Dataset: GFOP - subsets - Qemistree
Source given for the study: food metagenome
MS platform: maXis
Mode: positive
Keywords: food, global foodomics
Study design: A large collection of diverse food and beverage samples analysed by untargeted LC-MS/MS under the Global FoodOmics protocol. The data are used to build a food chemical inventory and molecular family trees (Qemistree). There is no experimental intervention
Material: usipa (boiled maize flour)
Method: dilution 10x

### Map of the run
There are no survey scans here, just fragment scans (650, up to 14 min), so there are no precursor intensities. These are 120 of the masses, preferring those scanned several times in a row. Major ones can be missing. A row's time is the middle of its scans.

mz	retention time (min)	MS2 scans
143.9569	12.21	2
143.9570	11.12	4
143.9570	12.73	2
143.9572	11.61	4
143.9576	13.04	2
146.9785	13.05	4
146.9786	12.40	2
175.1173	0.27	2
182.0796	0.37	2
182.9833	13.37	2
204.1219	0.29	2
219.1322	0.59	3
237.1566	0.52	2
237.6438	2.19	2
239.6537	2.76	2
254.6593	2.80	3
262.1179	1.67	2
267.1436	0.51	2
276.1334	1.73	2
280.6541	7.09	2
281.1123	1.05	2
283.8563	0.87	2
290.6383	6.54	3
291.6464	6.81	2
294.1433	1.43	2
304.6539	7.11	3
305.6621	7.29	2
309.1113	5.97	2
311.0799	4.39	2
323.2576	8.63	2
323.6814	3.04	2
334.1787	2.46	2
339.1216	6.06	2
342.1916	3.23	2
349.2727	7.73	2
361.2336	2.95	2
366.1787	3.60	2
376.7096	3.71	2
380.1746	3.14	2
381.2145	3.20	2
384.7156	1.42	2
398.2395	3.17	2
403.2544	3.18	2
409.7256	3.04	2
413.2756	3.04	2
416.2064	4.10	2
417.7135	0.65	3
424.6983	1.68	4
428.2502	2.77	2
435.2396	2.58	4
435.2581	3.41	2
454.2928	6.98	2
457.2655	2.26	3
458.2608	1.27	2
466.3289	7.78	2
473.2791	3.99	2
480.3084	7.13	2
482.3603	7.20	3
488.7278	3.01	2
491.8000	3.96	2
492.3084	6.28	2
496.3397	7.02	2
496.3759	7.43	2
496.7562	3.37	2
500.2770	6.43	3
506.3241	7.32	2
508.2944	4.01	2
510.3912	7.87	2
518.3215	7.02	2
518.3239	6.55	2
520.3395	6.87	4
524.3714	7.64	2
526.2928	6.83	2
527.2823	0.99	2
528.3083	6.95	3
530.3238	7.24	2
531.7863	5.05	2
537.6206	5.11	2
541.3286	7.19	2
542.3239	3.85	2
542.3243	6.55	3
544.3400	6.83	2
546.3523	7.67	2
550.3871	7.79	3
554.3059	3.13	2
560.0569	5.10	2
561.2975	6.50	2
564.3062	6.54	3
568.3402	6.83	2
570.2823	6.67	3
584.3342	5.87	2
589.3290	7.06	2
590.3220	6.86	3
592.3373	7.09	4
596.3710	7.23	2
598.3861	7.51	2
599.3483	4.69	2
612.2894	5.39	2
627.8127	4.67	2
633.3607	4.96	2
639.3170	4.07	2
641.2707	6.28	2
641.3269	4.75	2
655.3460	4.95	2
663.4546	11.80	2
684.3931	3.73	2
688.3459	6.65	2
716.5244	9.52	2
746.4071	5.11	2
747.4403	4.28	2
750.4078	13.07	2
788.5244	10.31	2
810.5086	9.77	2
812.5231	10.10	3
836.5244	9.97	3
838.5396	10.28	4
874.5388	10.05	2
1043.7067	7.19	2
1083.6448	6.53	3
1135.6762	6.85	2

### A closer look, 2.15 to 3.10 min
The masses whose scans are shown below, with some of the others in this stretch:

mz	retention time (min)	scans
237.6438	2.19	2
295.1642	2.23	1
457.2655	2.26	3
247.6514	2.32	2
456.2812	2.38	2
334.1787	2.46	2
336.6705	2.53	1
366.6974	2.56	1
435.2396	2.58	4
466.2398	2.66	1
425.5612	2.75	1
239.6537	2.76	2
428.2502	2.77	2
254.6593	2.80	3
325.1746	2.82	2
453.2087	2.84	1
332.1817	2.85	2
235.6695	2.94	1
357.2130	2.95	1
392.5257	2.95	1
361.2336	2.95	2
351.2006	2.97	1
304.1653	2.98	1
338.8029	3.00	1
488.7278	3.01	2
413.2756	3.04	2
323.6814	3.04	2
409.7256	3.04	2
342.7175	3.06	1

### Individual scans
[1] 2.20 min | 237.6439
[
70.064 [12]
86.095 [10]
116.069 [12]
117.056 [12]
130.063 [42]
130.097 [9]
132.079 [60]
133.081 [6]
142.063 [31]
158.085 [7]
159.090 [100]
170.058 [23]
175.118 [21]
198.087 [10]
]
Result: No annotation.

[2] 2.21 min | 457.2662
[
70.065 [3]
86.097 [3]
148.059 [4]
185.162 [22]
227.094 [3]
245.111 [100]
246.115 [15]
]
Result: Composition C21H37N4O7+; not identified further. Class: Polypeptides.
Annotated peaks: 185.162 C10H21N2O+; 245.111 C10H17N2O5+

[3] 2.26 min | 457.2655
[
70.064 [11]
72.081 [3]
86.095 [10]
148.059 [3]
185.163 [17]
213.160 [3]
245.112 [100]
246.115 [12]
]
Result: Composition C21H37N4O7+; not identified further. Class: Polypeptides.
Annotated peaks: 70.064 C4H8N+; 86.095 C5H12N+; 185.163 C10H21N2O+; 245.112 C10H17N2O5+

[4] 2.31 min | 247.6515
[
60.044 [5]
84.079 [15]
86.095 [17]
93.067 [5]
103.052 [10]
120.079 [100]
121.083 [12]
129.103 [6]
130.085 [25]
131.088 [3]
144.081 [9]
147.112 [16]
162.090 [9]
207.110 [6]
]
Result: No annotation.

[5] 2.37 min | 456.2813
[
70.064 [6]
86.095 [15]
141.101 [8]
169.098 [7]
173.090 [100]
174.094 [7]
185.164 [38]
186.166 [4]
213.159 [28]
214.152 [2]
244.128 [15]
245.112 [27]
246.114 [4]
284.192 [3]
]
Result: Likely formula C21H37N5O6 ([M+H]+, ion C21H38N5O6+). Class: Polypeptides.
Annotated peaks: 70.064 C4H8N+; 86.095 C5H12N+; 141.101 C7H13N2O+; 173.090 C7H13N2O3+; 185.164 C10H21N2O+; 213.159 C11H21N2O2+; 244.128 C10H18N3O4+; 245.112 C10H17N2O5+

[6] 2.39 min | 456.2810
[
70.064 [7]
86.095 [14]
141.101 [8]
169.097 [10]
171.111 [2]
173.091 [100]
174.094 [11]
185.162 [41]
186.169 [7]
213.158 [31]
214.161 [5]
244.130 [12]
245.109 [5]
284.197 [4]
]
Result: Likely formula C21H37N5O6 ([M+H]+, ion C21H38N5O6+). Class: Polypeptides.
Annotated peaks: 70.064 C4H8N+; 86.095 C5H12N+; 141.101 C7H13N2O+; 173.091 C7H13N2O3+; 186.169 C8H20N5+; 213.158 C11H21N2O2+

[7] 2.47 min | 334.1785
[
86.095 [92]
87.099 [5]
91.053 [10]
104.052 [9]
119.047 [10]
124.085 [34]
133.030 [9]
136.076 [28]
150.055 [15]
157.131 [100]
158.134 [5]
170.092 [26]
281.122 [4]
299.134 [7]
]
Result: Candidate ion formulas, none certain: C14H28N3O4S+, score 0.11. Fragments with one fitting formula: 124.085 C6H10N3+, 91.053 C7H7+, 86.095 C5H12N+.

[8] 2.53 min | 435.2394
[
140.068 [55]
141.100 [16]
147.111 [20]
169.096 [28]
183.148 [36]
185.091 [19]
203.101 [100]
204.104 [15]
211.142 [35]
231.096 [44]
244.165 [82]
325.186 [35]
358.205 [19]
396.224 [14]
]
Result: Probably not a sample metabolite as such: magnesium adduct ion, MgC15H38N3O8Na+.

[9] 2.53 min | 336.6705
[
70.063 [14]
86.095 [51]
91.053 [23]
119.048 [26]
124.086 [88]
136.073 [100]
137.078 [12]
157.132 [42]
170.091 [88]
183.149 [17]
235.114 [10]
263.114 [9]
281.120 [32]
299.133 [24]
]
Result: Fragments with one fitting formula: 91.053 C7H7+, 86.095 C5H12N+, 70.063 C4H8N+.

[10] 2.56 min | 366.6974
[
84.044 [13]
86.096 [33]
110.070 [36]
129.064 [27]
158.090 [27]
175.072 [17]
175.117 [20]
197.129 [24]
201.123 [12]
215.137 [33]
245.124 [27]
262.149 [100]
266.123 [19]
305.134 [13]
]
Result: Fragments with one fitting formula: 129.064 C5H9N2O2+, 110.070 C5H8N3+, 86.096 C5H12N+, 84.044 C4H6NO+.

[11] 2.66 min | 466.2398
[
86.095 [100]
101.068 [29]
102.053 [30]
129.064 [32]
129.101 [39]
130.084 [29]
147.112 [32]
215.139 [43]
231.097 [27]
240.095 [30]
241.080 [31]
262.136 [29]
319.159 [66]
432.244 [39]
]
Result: Fragments with one fitting formula: 102.053 C4H8NO2+, 86.095 C5H12N+.

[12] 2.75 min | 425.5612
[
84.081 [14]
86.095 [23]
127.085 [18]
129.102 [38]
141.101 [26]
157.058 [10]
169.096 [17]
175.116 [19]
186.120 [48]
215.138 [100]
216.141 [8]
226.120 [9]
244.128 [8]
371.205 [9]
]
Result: Fragments with one fitting formula: 141.101 C7H13N2O+, 129.102 C6H13N2O+, 86.095 C5H12N+, 84.081 C5H10N+.

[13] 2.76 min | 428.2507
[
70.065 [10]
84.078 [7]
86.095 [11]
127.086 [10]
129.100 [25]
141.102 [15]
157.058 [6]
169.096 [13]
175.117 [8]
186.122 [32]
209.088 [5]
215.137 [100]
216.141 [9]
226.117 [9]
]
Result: Likely formula C19H33N5O6 ([M+H]+, ion C19H34N5O6+). Class: Polypeptides.
Annotated peaks: 70.065 C4H8N+; 86.095 C5H12N+; 127.086 C6H11N2O+; 129.100 C6H13N2O+; 169.096 C8H13N2O2+; 175.117 C6H15N4O2+; 186.122 C8H16N3O2+; 215.137 C10H19N2O3+; 226.117 C10H16N3O3+
Chance of each structure for C19H33N5O6 [M+H]+: CC(C)C(NC(=O)C1CCCN1C(=O)C(NC(=O)C(N)CC(N)=O)C(C)C)C(=O)O (in silico) (8%); CC(N)C(=O)NC(C)C(=O)NC(C)C(=O)N1CCCC1C(=O)NC(C(=O)O)C(C)C (6%); not listed (86%)

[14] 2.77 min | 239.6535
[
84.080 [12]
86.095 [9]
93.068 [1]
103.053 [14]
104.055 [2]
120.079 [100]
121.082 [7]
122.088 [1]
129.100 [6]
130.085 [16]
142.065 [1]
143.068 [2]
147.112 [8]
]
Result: No annotation.

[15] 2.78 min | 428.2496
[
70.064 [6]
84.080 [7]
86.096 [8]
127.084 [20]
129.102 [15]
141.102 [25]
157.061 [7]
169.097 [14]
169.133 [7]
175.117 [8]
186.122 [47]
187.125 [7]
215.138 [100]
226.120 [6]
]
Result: Likely formula C19H33N5O6 ([M+H]+, ion C19H34N5O6+).
Annotated peaks: 70.064 C4H8N+; 84.080 C5H10N+; 86.096 C5H12N+; 129.102 C6H13N2O+; 141.102 C7H13N2O+; 175.117 C6H15N4O2+; 186.122 C8H16N3O2+; 215.138 C10H19N2O3+; 226.120 C15H16NO+
Chance of each structure for C19H33N5O6 [M+H]+: CC(C)C(NC(=O)C1CCCN1C(=O)C(NC(=O)C(N)CC(N)=O)C(C)C)C(=O)O (in silico) (8%); CC(N)C(=O)NC(C)C(=O)NC(C)C(=O)N1CCCC1C(=O)NC(C(=O)O)C(C)C (6%); not listed (86%)

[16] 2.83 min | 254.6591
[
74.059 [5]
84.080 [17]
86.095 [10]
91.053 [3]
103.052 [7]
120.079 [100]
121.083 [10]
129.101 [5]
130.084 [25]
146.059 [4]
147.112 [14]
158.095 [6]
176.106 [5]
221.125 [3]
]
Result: Unknown.

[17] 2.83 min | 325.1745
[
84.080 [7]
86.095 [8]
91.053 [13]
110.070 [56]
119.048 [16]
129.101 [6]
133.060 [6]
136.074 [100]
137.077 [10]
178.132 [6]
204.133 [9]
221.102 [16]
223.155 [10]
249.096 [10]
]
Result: Best ion formula, uncertain: C16H25N2O5+.
Annotated peaks: 84.080 C5H10N+; 86.095 C5H12N+; 91.053 C7H7+; 119.048 C8H7O+; 129.101 C6H13N2O+; 133.060 C4H9N2O3+; 136.074 C8H10NO+; 221.102 C12H15NO3+•; 249.096 C13H15NO4+•
Chance of each structure for C16H24N2O5 [M+H]+: CC(C)CC(NC(=O)C(O)C(N)Cc1ccc(O)cc1)C(=O)O (13%); not listed (87%)

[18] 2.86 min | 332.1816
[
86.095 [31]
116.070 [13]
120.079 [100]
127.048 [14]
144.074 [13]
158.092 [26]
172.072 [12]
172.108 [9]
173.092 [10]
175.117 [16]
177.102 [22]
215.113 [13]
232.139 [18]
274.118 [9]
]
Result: Candidate ion formulas, none certain: C14H26N3O6+, score 0.15. Fragments with one fitting formula: 144.074 C5H10N3O2+, 116.070 C5H10NO2+, 86.095 C5H12N+.

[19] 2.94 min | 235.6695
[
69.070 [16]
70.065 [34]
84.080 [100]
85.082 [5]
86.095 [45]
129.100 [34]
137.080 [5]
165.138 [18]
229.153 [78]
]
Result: No confident match or formula.

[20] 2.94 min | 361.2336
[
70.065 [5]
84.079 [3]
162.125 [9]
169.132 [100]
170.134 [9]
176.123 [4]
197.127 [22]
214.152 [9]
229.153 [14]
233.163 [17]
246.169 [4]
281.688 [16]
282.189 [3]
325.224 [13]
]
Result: Candidate ion formulas, none certain: C17H33N2O6+, score 0.14.

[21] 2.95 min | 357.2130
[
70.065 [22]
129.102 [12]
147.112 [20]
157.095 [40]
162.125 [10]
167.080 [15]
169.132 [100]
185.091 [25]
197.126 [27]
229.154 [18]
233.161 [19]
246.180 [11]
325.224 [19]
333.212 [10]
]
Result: Best ion formula, uncertain: C16H29N4O5+.
Annotated peaks: 70.065 C4H8N+; 129.102 C6H13N2O+; 147.112 C6H15N2O2+; 157.095 C7H13N2O2+; 167.080 C8H11N2O2+; 169.132 C9H17N2O+; 185.091 C8H13N2O3+; 197.126 C10H17N2O2+; 229.154 C14H19N3+•

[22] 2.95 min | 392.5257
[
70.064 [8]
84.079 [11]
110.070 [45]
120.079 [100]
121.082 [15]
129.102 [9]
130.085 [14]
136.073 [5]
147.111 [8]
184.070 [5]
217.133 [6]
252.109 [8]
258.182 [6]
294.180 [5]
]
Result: Fragments with one fitting formula: 129.102 C6H13N2O+, 120.079 C8H10N+, 84.079 C5H10N+, 70.064 C4H8N+.

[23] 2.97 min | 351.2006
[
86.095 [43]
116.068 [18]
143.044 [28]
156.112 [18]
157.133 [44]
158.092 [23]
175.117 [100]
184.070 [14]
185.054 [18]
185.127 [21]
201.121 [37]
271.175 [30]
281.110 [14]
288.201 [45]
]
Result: Fragments with one fitting formula: 157.133 C8H17N2O+, 86.095 C5H12N+.

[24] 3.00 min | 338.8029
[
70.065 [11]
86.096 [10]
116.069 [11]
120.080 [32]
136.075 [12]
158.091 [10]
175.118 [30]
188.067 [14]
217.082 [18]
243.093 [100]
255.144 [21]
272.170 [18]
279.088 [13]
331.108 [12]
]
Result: Fragments with one fitting formula: 120.080 C8H10N+, 116.069 C5H10NO2+, 86.096 C5H12N+, 70.065 C4H8N+.

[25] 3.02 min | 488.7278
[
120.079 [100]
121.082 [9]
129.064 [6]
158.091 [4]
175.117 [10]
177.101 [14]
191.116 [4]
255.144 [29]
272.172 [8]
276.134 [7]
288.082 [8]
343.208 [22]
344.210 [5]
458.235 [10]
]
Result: Fragments with one fitting formula: 129.064 C5H9N2O2+, 120.079 C8H10N+.

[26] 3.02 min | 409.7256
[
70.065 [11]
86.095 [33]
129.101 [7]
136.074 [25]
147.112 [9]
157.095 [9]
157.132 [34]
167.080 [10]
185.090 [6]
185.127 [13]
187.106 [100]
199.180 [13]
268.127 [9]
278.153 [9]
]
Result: Fragments with one fitting formula: 86.095 C5H12N+, 70.065 C4H8N+.

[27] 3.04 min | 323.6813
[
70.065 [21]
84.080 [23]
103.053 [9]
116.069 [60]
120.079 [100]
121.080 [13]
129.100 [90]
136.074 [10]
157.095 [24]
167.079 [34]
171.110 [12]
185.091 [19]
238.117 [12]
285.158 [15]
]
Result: Fragments with one fitting formula: 120.079 C8H10N+, 116.069 C5H10NO2+, 103.053 C8H7+, 84.080 C5H10N+, 70.065 C4H8N+.

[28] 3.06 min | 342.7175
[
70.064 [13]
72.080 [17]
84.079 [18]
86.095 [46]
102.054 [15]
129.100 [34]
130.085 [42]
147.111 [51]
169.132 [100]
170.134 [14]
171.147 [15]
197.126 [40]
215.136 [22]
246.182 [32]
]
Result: Fragments with one fitting formula: 102.054 C4H8NO2+, 86.095 C5H12N+, 84.079 C5H10N+, 72.080 C4H10N+, 70.064 C4H8N+.

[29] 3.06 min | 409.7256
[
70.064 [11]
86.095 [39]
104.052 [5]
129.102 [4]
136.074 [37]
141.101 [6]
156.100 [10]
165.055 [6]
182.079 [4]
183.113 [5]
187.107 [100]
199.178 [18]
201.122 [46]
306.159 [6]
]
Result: Fragments with one fitting formula: 86.095 C5H12N+, 70.064 C4H8N+.

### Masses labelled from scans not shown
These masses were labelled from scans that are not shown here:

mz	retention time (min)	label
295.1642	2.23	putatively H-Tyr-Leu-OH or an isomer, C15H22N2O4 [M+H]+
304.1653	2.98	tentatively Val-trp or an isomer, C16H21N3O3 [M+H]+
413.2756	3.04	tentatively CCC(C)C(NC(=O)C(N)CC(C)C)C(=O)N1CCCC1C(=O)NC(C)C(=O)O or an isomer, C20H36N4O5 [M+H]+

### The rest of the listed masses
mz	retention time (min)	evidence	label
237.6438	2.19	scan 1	unknown
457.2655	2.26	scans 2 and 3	C21H37N4O7+
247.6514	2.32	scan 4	unknown
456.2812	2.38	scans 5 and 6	probably C21H37N5O6 [M+H]+
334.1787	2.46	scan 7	unknown
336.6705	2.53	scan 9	unknown
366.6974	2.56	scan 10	unknown
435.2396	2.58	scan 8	probably a magnesium adduct ion
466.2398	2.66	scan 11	unknown
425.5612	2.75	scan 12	unknown
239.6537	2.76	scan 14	unknown
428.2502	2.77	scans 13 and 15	probably C19H33N5O6 [M+H]+
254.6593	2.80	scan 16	unknown
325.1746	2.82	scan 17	tentatively C16H25N2O5+
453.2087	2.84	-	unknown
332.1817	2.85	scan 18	unknown
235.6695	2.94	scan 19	unknown
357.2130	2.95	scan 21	tentatively C16H29N4O5+
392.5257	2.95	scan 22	unknown
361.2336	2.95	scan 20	unknown
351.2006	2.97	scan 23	unknown
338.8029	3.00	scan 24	unknown
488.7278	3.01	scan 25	unknown
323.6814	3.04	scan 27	unknown
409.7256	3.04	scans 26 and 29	unknown
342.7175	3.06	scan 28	unknown